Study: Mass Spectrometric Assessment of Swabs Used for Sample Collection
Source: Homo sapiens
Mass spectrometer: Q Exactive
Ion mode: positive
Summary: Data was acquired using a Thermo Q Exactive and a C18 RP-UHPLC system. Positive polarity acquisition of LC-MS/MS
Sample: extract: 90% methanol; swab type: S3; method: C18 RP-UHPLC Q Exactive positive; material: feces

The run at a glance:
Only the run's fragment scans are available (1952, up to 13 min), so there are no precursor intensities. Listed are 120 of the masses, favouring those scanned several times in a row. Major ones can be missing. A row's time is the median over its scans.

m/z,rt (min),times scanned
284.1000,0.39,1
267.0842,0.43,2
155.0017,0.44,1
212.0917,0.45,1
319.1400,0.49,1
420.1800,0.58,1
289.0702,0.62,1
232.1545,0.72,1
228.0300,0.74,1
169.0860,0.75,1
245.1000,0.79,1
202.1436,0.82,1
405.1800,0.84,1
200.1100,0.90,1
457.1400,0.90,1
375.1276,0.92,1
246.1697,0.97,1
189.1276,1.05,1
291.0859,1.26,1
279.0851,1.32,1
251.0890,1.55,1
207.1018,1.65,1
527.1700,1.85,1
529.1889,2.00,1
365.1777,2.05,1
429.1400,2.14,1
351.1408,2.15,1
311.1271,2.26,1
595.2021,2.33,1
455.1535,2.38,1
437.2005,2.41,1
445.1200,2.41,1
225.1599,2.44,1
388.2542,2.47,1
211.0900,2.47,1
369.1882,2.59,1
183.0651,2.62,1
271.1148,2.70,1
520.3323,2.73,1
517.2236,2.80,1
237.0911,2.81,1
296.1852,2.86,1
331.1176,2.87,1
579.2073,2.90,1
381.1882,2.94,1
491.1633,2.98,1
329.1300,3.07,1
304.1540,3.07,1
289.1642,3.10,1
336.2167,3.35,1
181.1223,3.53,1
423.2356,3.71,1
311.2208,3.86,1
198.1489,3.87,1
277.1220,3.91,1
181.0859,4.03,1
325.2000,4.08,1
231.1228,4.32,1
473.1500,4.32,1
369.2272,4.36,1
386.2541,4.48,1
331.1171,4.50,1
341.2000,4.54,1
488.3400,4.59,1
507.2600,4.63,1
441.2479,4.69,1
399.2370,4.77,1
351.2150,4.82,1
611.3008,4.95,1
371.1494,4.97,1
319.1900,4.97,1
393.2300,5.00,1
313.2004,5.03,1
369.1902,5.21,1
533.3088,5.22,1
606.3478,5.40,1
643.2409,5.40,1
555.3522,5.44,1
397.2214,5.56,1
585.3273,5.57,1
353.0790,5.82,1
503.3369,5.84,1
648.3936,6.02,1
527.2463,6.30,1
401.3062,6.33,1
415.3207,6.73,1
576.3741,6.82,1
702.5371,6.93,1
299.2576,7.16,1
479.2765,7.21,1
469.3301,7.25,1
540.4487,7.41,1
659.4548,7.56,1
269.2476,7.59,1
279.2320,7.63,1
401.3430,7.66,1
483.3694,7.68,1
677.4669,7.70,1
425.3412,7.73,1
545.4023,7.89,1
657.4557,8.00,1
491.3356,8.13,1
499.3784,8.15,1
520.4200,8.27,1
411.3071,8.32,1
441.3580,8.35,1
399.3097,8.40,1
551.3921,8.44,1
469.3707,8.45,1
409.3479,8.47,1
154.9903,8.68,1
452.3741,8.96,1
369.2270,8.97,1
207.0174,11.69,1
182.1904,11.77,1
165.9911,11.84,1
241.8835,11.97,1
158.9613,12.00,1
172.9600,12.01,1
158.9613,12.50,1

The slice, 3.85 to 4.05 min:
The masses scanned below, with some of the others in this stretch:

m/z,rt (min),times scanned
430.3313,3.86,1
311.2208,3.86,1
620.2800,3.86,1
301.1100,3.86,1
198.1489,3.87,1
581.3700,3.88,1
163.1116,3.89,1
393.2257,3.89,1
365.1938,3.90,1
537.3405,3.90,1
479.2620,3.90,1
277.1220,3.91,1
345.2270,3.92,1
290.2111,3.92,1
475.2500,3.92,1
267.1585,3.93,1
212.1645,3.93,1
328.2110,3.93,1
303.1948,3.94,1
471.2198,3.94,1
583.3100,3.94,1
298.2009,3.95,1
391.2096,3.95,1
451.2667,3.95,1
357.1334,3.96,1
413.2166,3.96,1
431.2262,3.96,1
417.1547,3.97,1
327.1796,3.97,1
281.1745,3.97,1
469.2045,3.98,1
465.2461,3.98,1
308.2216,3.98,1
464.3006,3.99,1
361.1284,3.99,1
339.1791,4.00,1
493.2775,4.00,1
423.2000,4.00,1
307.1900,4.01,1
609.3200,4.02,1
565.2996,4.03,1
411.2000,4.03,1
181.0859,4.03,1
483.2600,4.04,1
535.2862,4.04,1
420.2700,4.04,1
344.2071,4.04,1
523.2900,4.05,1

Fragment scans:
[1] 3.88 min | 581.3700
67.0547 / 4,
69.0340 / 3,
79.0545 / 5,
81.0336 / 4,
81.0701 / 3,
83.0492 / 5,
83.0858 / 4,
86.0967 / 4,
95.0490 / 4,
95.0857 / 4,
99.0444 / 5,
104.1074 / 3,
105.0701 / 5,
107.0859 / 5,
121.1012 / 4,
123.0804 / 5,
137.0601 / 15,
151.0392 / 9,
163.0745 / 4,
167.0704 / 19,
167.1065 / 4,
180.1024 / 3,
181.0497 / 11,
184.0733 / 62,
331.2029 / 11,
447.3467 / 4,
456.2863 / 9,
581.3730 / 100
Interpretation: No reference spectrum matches. Tentative formulas, best first: C33H49N4O5+, score 0.13. Low-mass fragments fit 137.0601 C8H9O2+, 123.0804 C8H11O+, 107.0859 C8H11+, 105.0701 C8H9+, 104.1074 C5H14NO+, 99.0444 C5H7O2+, 95.0857 C7H11+, 95.0490 C6H7O+, 86.0967 C5H12N+, 83.0858 C6H11+, 83.0492 C5H7O+, 81.0701 C6H9+, 81.0336 C5H5O+, 79.0545 C6H7+, 69.0340 C4H5O+, 67.0547 C5H7+.

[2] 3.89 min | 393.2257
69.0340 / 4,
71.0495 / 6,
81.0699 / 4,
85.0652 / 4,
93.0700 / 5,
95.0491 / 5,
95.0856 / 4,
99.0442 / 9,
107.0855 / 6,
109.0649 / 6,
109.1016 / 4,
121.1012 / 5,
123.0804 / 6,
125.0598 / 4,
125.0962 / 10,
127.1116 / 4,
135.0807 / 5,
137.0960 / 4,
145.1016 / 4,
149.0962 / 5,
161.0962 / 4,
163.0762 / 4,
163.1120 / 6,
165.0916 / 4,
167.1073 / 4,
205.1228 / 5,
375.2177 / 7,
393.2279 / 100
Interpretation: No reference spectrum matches. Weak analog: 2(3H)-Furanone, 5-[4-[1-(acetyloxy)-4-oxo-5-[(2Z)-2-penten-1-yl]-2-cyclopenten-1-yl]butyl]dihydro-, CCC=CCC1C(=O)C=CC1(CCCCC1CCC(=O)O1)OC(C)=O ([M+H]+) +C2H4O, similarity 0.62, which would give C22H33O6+. Tentative formulas, best first: C22H33O6+, score 0.87. If C22H33O6+: assigned ions: 375.2177 C22H31O5+, 205.1228 C13H17O2+, 167.1073 C10H15O2+, 165.0916 C10H13O2+, 163.1120 C11H15O+, 163.0762 C10H11O2+, 161.0962 C11H13O+, 149.0962 C10H13O+, 145.1016 C11H13+, 137.0960 C9H13O+, 135.0807 C9H11O+, 127.1116 C8H15O+, 125.0598 C7H9O2+, 123.0804 C8H11O+, 109.1016 C8H13+, 109.0649 C7H9O+, 107.0855 C8H11+, 99.0442 C5H7O2+, 95.0856 C7H11+, 95.0491 C6H7O+, 93.0700 C7H9+, 85.0652 C5H9O+, 81.0699 C6H9+, 71.0495 C4H7O+, 69.0340 C4H5O+.

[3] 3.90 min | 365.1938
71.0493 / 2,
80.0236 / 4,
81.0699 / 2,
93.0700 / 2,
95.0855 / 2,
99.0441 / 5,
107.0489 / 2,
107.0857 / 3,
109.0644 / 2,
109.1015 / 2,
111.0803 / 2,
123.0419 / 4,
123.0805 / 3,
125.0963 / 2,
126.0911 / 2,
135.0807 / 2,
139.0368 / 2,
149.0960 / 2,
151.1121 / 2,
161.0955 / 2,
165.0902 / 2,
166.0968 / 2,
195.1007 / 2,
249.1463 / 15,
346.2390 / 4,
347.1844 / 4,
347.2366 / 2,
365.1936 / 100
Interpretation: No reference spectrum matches. No formula scored well. Neutral losses: H2O to 347.1844. Low-mass fragments fit 151.1121 C10H15O+, 149.0960 C10H13O+, 135.0807 C9H11O+, 123.0805 C8H11O+, 111.0803 C7H11O+, 109.1015 C8H13+, 107.0857 C8H11+, 99.0441 C5H7O2+, 95.0855 C7H11+, 93.0700 C7H9+, 81.0699 C6H9+, 71.0493 C4H7O+.

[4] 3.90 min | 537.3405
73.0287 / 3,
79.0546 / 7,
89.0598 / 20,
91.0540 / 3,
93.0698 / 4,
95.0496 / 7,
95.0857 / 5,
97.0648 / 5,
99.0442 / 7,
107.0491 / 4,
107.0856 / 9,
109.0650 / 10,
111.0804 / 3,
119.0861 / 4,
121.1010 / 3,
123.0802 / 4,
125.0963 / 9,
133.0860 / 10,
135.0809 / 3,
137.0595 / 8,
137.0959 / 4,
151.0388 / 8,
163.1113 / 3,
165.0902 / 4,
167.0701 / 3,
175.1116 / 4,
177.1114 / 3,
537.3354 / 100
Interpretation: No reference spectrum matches. Tentative formulas, best first: C30H49O8+, score 0.24. Low-mass fragments fit 135.0809 C9H11O+, 119.0861 C9H11+, 111.0804 C7H11O+, 109.0650 C7H9O+, 107.0856 C8H11+, 107.0491 C7H7O+, 99.0442 C5H7O2+, 97.0648 C6H9O+, 95.0857 C7H11+, 95.0496 C6H7O+, 93.0698 C7H9+, 91.0540 C7H7+, 89.0598 C4H9O2+, 79.0546 C6H7+, 73.0287 C3H5O2+.

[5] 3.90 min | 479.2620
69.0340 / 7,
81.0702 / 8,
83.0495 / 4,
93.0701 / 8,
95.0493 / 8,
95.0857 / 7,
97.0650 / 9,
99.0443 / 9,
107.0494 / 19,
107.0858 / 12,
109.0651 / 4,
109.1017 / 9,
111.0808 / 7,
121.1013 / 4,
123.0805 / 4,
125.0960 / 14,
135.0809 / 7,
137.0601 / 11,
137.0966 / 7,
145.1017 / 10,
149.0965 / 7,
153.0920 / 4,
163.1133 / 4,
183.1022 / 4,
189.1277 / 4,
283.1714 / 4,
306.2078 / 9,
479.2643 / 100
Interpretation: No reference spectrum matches. Tentative formulas, best first: C26H39O8+, score 0.13. Low-mass fragments fit 149.0965 C10H13O+, 145.1017 C11H13+, 137.0966 C9H13O+, 137.0601 C8H9O2+, 135.0809 C9H11O+, 123.0805 C8H11O+, 111.0808 C7H11O+, 109.1017 C8H13+, 109.0651 C7H9O+, 107.0858 C8H11+, 107.0494 C7H7O+, 99.0443 C5H7O2+, 97.0650 C6H9O+, 95.0857 C7H11+, 95.0493 C6H7O+, 93.0701 C7H9+, 83.0495 C5H7O+, 81.0702 C6H9+, 69.0340 C4H5O+.

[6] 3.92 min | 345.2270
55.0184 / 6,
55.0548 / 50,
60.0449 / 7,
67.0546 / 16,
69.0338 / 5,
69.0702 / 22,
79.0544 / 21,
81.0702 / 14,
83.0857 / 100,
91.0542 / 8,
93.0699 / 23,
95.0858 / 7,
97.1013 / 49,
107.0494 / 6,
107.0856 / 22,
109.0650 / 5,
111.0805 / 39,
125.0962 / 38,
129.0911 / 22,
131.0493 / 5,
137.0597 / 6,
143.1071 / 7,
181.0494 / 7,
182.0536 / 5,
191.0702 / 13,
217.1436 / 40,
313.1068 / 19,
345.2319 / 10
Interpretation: Tentative composition C18H33O6+.
Peak assignments:
55.0184 = C3H3O+
55.0548 = C4H7+
67.0546 = C5H7+
69.0338 = C4H5O+
69.0702 = C5H9+
79.0544 = C6H7+
81.0702 = C6H9+
83.0857 = C6H11+
91.0542 = C7H7+
93.0699 = C7H9+
95.0858 = C7H11+
97.1013 = C7H13+
107.0494 = C7H7O+
107.0856 = C8H11+
109.0650 = C7H9O+
111.0805 = C7H11O+
129.0911 = C7H13O2+
131.0493 = C9H7O+
137.0597 = C8H9O2+
143.1071 = C8H15O2+
181.0494 = C9H9O4+
217.1436 = C11H21O4+

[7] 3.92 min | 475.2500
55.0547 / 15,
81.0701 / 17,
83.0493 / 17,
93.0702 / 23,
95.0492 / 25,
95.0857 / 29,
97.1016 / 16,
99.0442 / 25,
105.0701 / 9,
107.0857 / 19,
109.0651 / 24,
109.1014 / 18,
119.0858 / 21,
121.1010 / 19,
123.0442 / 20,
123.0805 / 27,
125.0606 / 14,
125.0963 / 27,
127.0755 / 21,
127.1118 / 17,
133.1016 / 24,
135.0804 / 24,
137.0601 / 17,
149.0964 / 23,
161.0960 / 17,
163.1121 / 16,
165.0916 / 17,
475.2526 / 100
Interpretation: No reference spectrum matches. Tentative formulas, best first: C27H39O5S+, score 0.41. Low-mass fragments fit 165.0916 C10H13O2+, 163.1121 C11H15O+, 149.0964 C10H13O+, 137.0601 C8H9O2+, 135.0804 C9H11O+, 127.1118 C8H15O+, 127.0755 C7H11O2+, 123.0805 C8H11O+, 123.0442 C7H7O2+, 119.0858 C9H11+, 109.1014 C8H13+, 109.0651 C7H9O+, 107.0857 C8H11+, 105.0701 C8H9+, 99.0442 C5H7O2+, 97.1016 C7H13+, 95.0857 C7H11+, 95.0492 C6H7O+, 93.0702 C7H9+, 83.0493 C5H7O+, 81.0701 C6H9+, 55.0547 C4H7+.

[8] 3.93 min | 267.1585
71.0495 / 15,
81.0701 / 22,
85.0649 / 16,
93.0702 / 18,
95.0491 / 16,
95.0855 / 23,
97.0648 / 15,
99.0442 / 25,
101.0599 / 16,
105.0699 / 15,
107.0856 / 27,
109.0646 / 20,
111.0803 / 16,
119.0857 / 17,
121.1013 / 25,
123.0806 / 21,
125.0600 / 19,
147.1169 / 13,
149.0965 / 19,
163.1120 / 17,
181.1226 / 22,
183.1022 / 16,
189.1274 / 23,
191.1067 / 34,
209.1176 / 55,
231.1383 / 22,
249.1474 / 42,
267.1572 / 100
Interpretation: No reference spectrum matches. No formula scored well. Neutral losses: H2O to 249.1474, 2 H2O to 231.1383. Low-mass fragments fit 163.1120 C11H15O+, 149.0965 C10H13O+, 147.1169 C11H15+, 125.0600 C7H9O2+, 123.0806 C8H11O+, 119.0857 C9H11+, 111.0803 C7H11O+, 109.0646 C7H9O+, 107.0856 C8H11+, 105.0699 C8H9+, 101.0599 C5H9O2+, 99.0442 C5H7O2+, 97.0648 C6H9O+, 95.0855 C7H11+, 95.0491 C6H7O+, 93.0702 C7H9+, 85.0649 C5H9O+, 81.0701 C6H9+, 71.0495 C4H7O+.

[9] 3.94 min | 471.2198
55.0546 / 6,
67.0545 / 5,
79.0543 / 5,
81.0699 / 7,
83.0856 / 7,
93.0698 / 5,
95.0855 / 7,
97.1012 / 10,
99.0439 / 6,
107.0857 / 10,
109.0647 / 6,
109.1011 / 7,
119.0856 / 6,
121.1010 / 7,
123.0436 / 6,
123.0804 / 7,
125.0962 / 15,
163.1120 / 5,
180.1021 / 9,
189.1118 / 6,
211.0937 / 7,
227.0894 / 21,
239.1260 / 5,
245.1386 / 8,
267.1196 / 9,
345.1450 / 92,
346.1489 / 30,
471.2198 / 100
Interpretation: Tentative composition C21H36NaO10+. Another ion of the same compound would help confirm this.

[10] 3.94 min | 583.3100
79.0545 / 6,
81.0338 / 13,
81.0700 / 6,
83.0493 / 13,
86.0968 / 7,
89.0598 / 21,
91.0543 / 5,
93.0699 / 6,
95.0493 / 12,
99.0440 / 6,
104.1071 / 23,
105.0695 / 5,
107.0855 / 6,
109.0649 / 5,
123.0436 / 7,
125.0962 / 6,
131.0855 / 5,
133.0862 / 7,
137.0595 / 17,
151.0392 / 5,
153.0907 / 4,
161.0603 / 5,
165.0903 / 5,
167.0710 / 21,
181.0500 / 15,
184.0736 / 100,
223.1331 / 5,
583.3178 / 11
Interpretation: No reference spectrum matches. No formula scored well. Low-mass fragments fit 167.0710 C9H11O3+, 107.0855 C8H11+, 104.1071 C5H14NO+, 99.0440 C5H7O2+, 95.0493 C6H7O+, 93.0699 C7H9+, 89.0598 C4H9O2+, 86.0968 C5H12N+, 83.0493 C5H7O+, 81.0700 C6H9+, 81.0338 C5H5O+, 79.0545 C6H7+.

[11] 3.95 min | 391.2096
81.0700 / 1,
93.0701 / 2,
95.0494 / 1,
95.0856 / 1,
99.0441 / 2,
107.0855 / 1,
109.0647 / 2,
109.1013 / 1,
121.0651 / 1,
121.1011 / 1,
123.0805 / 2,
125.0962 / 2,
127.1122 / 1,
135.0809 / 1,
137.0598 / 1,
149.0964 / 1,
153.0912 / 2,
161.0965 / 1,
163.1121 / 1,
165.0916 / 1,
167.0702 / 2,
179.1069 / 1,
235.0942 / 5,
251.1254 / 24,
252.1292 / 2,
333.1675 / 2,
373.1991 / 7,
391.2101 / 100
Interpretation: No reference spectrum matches. Tentative formulas, best first: C20H32NaO6+, score 0.63. Top candidate: [M+Na]+ of C20H32O6. If C20H32NaO6+: fragments: 373.1991 C20H30NaO5+, 333.1675 C17H26NaO5+, 251.1254 C12H20NaO4+, 235.0942 C11H16NaO4+, 179.1069 C11H15O2+, 167.0702 C9H11O3+, 165.0916 C10H13O2+, 163.1121 C11H15O+, 161.0965 C11H13O+, 153.0912 C9H13O2+, 149.0964 C10H13O+, 137.0598 C8H9O2+, 135.0809 C9H11O+, 127.1122 C8H15O+, 123.0805 C8H11O+, 121.0651 C8H9O+, 109.1013 C8H13+, 109.0647 C7H9O+, 107.0855 C8H11+, 99.0441 C5H7O2+, 95.0856 C7H11+, 95.0494 C6H7O+, 93.0701 C7H9+, 81.0700 C6H9+. Neutral losses: H2O to 373.1991.

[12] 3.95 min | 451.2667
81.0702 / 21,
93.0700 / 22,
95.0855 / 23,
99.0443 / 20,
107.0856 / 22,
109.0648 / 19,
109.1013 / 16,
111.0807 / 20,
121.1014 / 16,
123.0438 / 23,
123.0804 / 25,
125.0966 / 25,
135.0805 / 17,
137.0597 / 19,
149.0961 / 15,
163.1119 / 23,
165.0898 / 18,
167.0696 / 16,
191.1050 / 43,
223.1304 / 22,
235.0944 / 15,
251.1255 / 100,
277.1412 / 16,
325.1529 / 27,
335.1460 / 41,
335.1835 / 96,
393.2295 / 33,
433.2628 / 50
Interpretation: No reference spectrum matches. No formula scored well. Low-mass fragments fit 163.1119 C11H15O+, 149.0961 C10H13O+, 135.0805 C9H11O+, 123.0804 C8H11O+, 111.0807 C7H11O+, 109.1013 C8H13+, 109.0648 C7H9O+, 107.0856 C8H11+, 99.0443 C5H7O2+, 95.0855 C7H11+, 93.0700 C7H9+, 81.0702 C6H9+.

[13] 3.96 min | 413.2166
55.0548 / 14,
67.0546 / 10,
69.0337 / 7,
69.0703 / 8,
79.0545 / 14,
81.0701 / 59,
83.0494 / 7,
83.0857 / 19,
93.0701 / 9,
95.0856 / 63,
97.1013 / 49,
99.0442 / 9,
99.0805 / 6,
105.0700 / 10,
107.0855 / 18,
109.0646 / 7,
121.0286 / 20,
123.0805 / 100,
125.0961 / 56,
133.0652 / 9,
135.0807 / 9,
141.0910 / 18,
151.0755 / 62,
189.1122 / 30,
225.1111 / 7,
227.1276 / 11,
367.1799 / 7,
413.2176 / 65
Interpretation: Tentative composition C21H33O8+.
Peak assignments:
55.0548 = C4H7+
67.0546 = C5H7+
69.0337 = C4H5O+
69.0703 = C5H9+
79.0545 = C6H7+
81.0701 = C6H9+
83.0494 = C5H7O+
83.0857 = C6H11+
93.0701 = C7H9+
95.0856 = C7H11+
97.1013 = C7H13+
99.0442 = C5H7O2+
99.0805 = C6H11O+
105.0700 = C8H9+
107.0855 = C8H11+
109.0646 = C7H9O+
121.0286 = C7H5O2+
123.0805 = C8H11O+
133.0652 = C9H9O+
135.0807 = C9H11O+
141.0910 = C8H13O2+
151.0755 = C9H11O2+
189.1122 = C9H17O4+
227.1276 = C12H19O4+
413.2176 = C21H33O8+ precursor

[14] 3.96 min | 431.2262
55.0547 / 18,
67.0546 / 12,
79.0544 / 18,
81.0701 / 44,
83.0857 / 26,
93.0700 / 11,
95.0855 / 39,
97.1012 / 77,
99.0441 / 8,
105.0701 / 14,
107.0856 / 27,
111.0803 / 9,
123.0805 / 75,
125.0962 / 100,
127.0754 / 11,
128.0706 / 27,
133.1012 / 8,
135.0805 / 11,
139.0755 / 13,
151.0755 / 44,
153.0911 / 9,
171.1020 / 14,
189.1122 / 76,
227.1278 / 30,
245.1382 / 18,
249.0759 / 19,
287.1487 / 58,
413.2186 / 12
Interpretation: Tentative composition C21H35O9+.
Peak assignments:
55.0547 = C4H7+
67.0546 = C5H7+
79.0544 = C6H7+
81.0701 = C6H9+
83.0857 = C6H11+
93.0700 = C7H9+
95.0855 = C7H11+
97.1012 = C7H13+
99.0441 = C5H7O2+
105.0701 = C8H9+
107.0856 = C8H11+
111.0803 = C7H11O+
123.0805 = C8H11O+
127.0754 = C7H11O2+
135.0805 = C9H11O+
139.0755 = C8H11O2+
151.0755 = C9H11O2+
153.0911 = C9H13O2+
171.1020 = C9H15O3+
189.1122 = C9H17O4+
227.1278 = C12H19O4+
245.1382 = C12H21O5+
287.1487 = C14H23O6+
413.2186 = C21H33O8+ (loss of H2O)

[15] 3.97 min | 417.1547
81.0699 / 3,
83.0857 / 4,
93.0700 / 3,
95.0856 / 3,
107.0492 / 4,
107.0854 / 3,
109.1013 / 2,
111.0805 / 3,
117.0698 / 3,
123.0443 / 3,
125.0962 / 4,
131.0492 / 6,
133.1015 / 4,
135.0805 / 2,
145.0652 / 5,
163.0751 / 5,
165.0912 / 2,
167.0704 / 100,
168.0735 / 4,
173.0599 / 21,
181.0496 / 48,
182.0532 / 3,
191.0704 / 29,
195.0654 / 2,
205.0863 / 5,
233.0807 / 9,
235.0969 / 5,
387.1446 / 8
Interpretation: Tentatively Ciwujiatone, COc1cc(C(=O)C2COC(c3cc(OC)c(O)c(OC)c3)C2CO)cc(OC)c1O (C22H26O9, [M+H-H2O]+). Likely class: Furanoid lignans.
Peak assignments:
83.0857 = C6H11+
107.0492 = C7H7O+
131.0492 = C9H7O+
145.0652 = C10H9O+
163.0751 = C10H11O2+
167.0704 = C9H11O3+
173.0599 = C11H9O2+
181.0496 = C9H9O4+
191.0704 = C11H11O3+
205.0863 = C12H13O3+
233.0807 = C13H13O4+
235.0969 = C13H15O4+
387.1446 = C21H23O7+ (loss of CH2O)
Ranked candidates for C22H26O9 [M+H-H2O]+:
Ciwujiatone, COc1cc(C(=O)C2COC(c3cc(OC)c(O)c(OC)c3)C2CO)cc(OC)c1O (0.57)
COc1cc(C2OCC3C2COC3(O)c2cc(OC)c(O)c(OC)c2)cc(OC)c1O (in silico) (0.03)
none of these (0.40)

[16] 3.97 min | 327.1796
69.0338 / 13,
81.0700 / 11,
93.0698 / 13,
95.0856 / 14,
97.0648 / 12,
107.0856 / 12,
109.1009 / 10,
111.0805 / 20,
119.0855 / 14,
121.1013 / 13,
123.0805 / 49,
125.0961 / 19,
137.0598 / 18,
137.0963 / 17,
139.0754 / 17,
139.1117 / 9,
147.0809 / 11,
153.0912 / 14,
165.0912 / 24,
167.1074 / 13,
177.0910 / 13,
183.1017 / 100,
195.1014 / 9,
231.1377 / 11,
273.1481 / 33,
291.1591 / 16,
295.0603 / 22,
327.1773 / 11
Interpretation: Ion C17H27O6+, likely [M+H]+ of C17H26O6; structure open.
Peak assignments:
69.0338 = C4H5O+
81.0700 = C6H9+
93.0698 = C7H9+
95.0856 = C7H11+
97.0648 = C6H9O+
107.0856 = C8H11+
109.1009 = C8H13+
111.0805 = C7H11O+
119.0855 = C9H11+
123.0805 = C8H11O+
137.0598 = C8H9O2+
137.0963 = C9H13O+
139.0754 = C8H11O2+
139.1117 = C9H15O+
147.0809 = C10H11O+
153.0912 = C9H13O2+
165.0912 = C10H13O2+
167.1074 = C10H15O2+
177.0910 = C11H13O2+
183.1017 = C10H15O3+
195.1014 = C11H15O3+
231.1377 = C15H19O2+
273.1481 = C17H21O3+ (loss of 3 H2O)
291.1591 = C17H23O4+ (loss of 2 H2O)
327.1773 = C17H27O6+ precursor

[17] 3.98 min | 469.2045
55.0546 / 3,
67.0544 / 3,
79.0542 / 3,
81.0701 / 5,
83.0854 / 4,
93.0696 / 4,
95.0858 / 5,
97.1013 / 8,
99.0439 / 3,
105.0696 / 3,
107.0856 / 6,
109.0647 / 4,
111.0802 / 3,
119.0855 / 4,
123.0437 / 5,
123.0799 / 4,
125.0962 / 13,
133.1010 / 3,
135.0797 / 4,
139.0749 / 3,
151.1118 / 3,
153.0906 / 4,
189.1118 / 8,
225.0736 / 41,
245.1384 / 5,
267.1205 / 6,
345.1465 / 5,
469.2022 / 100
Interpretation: Ion C21H34NaO10+, likely [M+Na]+ of C21H34O10; structure open.
Peak assignments:
55.0546 = C4H7+
67.0544 = C5H7+
79.0542 = C6H7+
81.0701 = C6H9+
83.0854 = C6H11+
93.0696 = C7H9+
95.0858 = C7H11+
97.1013 = C7H13+
99.0439 = C5H7O2+
105.0696 = C8H9+
107.0856 = C8H11+
109.0647 = C7H9O+
111.0802 = C7H11O+
119.0855 = C9H11+
123.0437 = C7H7O2+
123.0799 = C8H11O+
135.0797 = C9H11O+
139.0749 = C8H11O2+
151.1118 = C10H15O+
153.0906 = C9H13O2+
189.1118 = C9H17O4+
225.0736 = C9H14NaO5+
245.1384 = C12H21O5+
267.1205 = C12H20NaO5+
469.2022 = C21H34NaO10+ precursor

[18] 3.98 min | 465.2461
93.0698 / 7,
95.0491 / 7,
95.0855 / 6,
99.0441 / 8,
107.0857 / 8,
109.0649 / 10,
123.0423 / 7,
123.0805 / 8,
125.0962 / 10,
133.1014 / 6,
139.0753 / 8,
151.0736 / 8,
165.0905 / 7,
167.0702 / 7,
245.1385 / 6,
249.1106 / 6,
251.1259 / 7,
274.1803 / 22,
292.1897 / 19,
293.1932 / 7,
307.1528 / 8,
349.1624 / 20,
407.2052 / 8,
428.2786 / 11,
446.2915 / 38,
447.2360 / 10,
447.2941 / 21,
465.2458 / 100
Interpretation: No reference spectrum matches. No formula scored well. Neutral losses: H2O to 447.2360. Low-mass fragments fit 123.0805 C8H11O+, 109.0649 C7H9O+, 107.0857 C8H11+, 99.0441 C5H7O2+, 95.0855 C7H11+, 95.0491 C6H7O+, 93.0698 C7H9+.

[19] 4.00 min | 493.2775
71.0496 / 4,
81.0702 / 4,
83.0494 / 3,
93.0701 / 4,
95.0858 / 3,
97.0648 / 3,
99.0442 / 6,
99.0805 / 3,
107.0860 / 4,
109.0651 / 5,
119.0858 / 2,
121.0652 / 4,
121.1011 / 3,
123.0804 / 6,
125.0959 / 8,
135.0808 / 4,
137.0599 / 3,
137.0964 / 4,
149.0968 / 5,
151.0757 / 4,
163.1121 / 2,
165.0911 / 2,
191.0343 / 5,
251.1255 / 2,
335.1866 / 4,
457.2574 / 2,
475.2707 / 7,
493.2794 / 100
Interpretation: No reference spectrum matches. Tentative formulas, best first: C27H41O8+, score 0.66. If C27H41O8+: peaks explained: 475.2707 C27H39O7+, 457.2574 C27H37O6+, 335.1866 C19H27O5+, 191.0343 C10H7O4+, 165.0911 C10H13O2+, 163.1121 C11H15O+, 151.0757 C9H11O2+, 149.0968 C10H13O+, 137.0964 C9H13O+, 137.0599 C8H9O2+, 135.0808 C9H11O+, 123.0804 C8H11O+, 121.0652 C8H9O+, 119.0858 C9H11+, 109.0651 C7H9O+, 107.0860 C8H11+, 99.0805 C6H11O+, 99.0442 C5H7O2+, 97.0648 C6H9O+, 95.0858 C7H11+, 93.0701 C7H9+, 83.0494 C5H7O+, 81.0702 C6H9+, 71.0496 C4H7O+. Neutral losses: 2 H2O to 457.2574.

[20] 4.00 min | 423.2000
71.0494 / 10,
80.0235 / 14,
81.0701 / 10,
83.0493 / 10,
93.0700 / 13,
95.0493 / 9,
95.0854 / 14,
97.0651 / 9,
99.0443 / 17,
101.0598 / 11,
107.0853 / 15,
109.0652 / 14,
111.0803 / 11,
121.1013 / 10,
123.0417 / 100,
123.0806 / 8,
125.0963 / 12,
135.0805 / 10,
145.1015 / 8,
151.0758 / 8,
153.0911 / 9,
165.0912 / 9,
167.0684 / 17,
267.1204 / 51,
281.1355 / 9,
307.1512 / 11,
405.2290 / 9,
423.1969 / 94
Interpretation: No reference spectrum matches. No formula scored well. Low-mass fragments fit 151.0758 C9H11O2+, 145.1015 C11H13+, 135.0805 C9H11O+, 123.0806 C8H11O+, 111.0803 C7H11O+, 109.0652 C7H9O+, 107.0853 C8H11+, 101.0598 C5H9O2+, 99.0443 C5H7O2+, 97.0651 C6H9O+, 95.0854 C7H11+, 95.0493 C6H7O+, 93.0700 C7H9+, 83.0493 C5H7O+, 81.0701 C6H9+, 71.0494 C4H7O+.

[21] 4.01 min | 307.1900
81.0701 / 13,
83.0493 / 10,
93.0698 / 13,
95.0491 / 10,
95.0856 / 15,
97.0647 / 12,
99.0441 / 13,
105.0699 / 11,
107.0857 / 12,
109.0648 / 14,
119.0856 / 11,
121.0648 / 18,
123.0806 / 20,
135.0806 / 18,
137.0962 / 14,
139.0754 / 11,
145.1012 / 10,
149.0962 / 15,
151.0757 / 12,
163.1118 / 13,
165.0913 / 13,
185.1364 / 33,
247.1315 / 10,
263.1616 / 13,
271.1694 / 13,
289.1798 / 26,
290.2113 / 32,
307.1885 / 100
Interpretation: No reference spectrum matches. No formula scored well. Neutral losses: H2O to 289.1798, 2 H2O to 271.1694. Low-mass fragments fit 163.1118 C11H15O+, 151.0757 C9H11O2+, 149.0962 C10H13O+, 145.1012 C11H13+, 137.0962 C9H13O+, 135.0806 C9H11O+, 123.0806 C8H11O+, 121.0648 C8H9O+, 119.0856 C9H11+, 109.0648 C7H9O+, 107.0857 C8H11+, 105.0699 C8H9+, 99.0441 C5H7O2+, 97.0647 C6H9O+, 95.0856 C7H11+, 95.0491 C6H7O+, 93.0698 C7H9+, 83.0493 C5H7O+, 81.0701 C6H9+.

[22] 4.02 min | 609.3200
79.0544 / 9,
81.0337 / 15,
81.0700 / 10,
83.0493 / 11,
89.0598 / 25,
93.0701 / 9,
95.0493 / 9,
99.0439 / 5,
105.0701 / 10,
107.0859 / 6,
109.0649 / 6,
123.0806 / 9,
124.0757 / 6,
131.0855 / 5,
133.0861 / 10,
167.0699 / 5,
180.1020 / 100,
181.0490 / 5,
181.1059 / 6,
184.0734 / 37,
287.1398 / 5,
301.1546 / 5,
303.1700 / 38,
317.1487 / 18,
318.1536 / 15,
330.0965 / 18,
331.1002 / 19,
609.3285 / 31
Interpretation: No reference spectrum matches. No formula scored well. Low-mass fragments fit 124.0757 C7H10NO+, 123.0806 C8H11O+, 109.0649 C7H9O+, 107.0859 C8H11+, 105.0701 C8H9+, 95.0493 C6H7O+, 93.0701 C7H9+, 89.0598 C4H9O2+, 83.0493 C5H7O+, 81.0700 C6H9+, 81.0337 C5H5O+, 79.0544 C6H7+.

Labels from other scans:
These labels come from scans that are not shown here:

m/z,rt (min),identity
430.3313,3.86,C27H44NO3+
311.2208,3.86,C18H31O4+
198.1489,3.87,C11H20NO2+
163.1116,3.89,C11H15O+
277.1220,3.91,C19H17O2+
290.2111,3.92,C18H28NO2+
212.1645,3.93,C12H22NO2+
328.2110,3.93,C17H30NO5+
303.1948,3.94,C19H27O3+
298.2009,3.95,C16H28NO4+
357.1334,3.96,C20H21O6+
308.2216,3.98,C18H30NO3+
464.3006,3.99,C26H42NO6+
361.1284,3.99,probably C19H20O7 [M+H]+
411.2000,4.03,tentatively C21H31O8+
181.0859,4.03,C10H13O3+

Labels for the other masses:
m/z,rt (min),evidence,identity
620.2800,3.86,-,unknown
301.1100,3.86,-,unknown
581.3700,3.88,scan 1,unknown
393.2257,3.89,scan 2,unknown
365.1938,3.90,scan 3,unknown
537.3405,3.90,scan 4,unknown
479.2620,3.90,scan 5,unknown
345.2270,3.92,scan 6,tentatively C18H33O6+
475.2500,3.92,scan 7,unknown
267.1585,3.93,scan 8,unknown
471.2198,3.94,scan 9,tentatively C21H36NaO10+
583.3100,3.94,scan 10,unknown
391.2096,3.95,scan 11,unknown
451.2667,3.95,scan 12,unknown
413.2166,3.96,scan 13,tentatively C21H33O8+
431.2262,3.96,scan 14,tentatively C21H35O9+
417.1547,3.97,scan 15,"tentatively Ciwujiatone, C22H26O9 [M+H-H2O]+"
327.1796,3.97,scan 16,probably C17H26O6 [M+H]+
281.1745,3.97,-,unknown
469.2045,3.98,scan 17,probably C21H34O10 [M+Na]+
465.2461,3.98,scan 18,unknown
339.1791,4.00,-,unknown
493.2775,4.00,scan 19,unknown
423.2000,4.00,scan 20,unknown
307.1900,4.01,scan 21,unknown
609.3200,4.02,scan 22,unknown
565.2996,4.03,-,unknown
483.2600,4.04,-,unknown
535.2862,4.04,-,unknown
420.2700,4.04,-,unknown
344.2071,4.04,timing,probably [M+NH4]+ of the molecule that gives 327.1796 (C17H26O6)
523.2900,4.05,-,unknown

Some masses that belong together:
- At 3.97 min, 2 masses probably come from one molecule, C17H26O6: 327.1796 [M+H]+ and 344.2071 [M+NH4]+.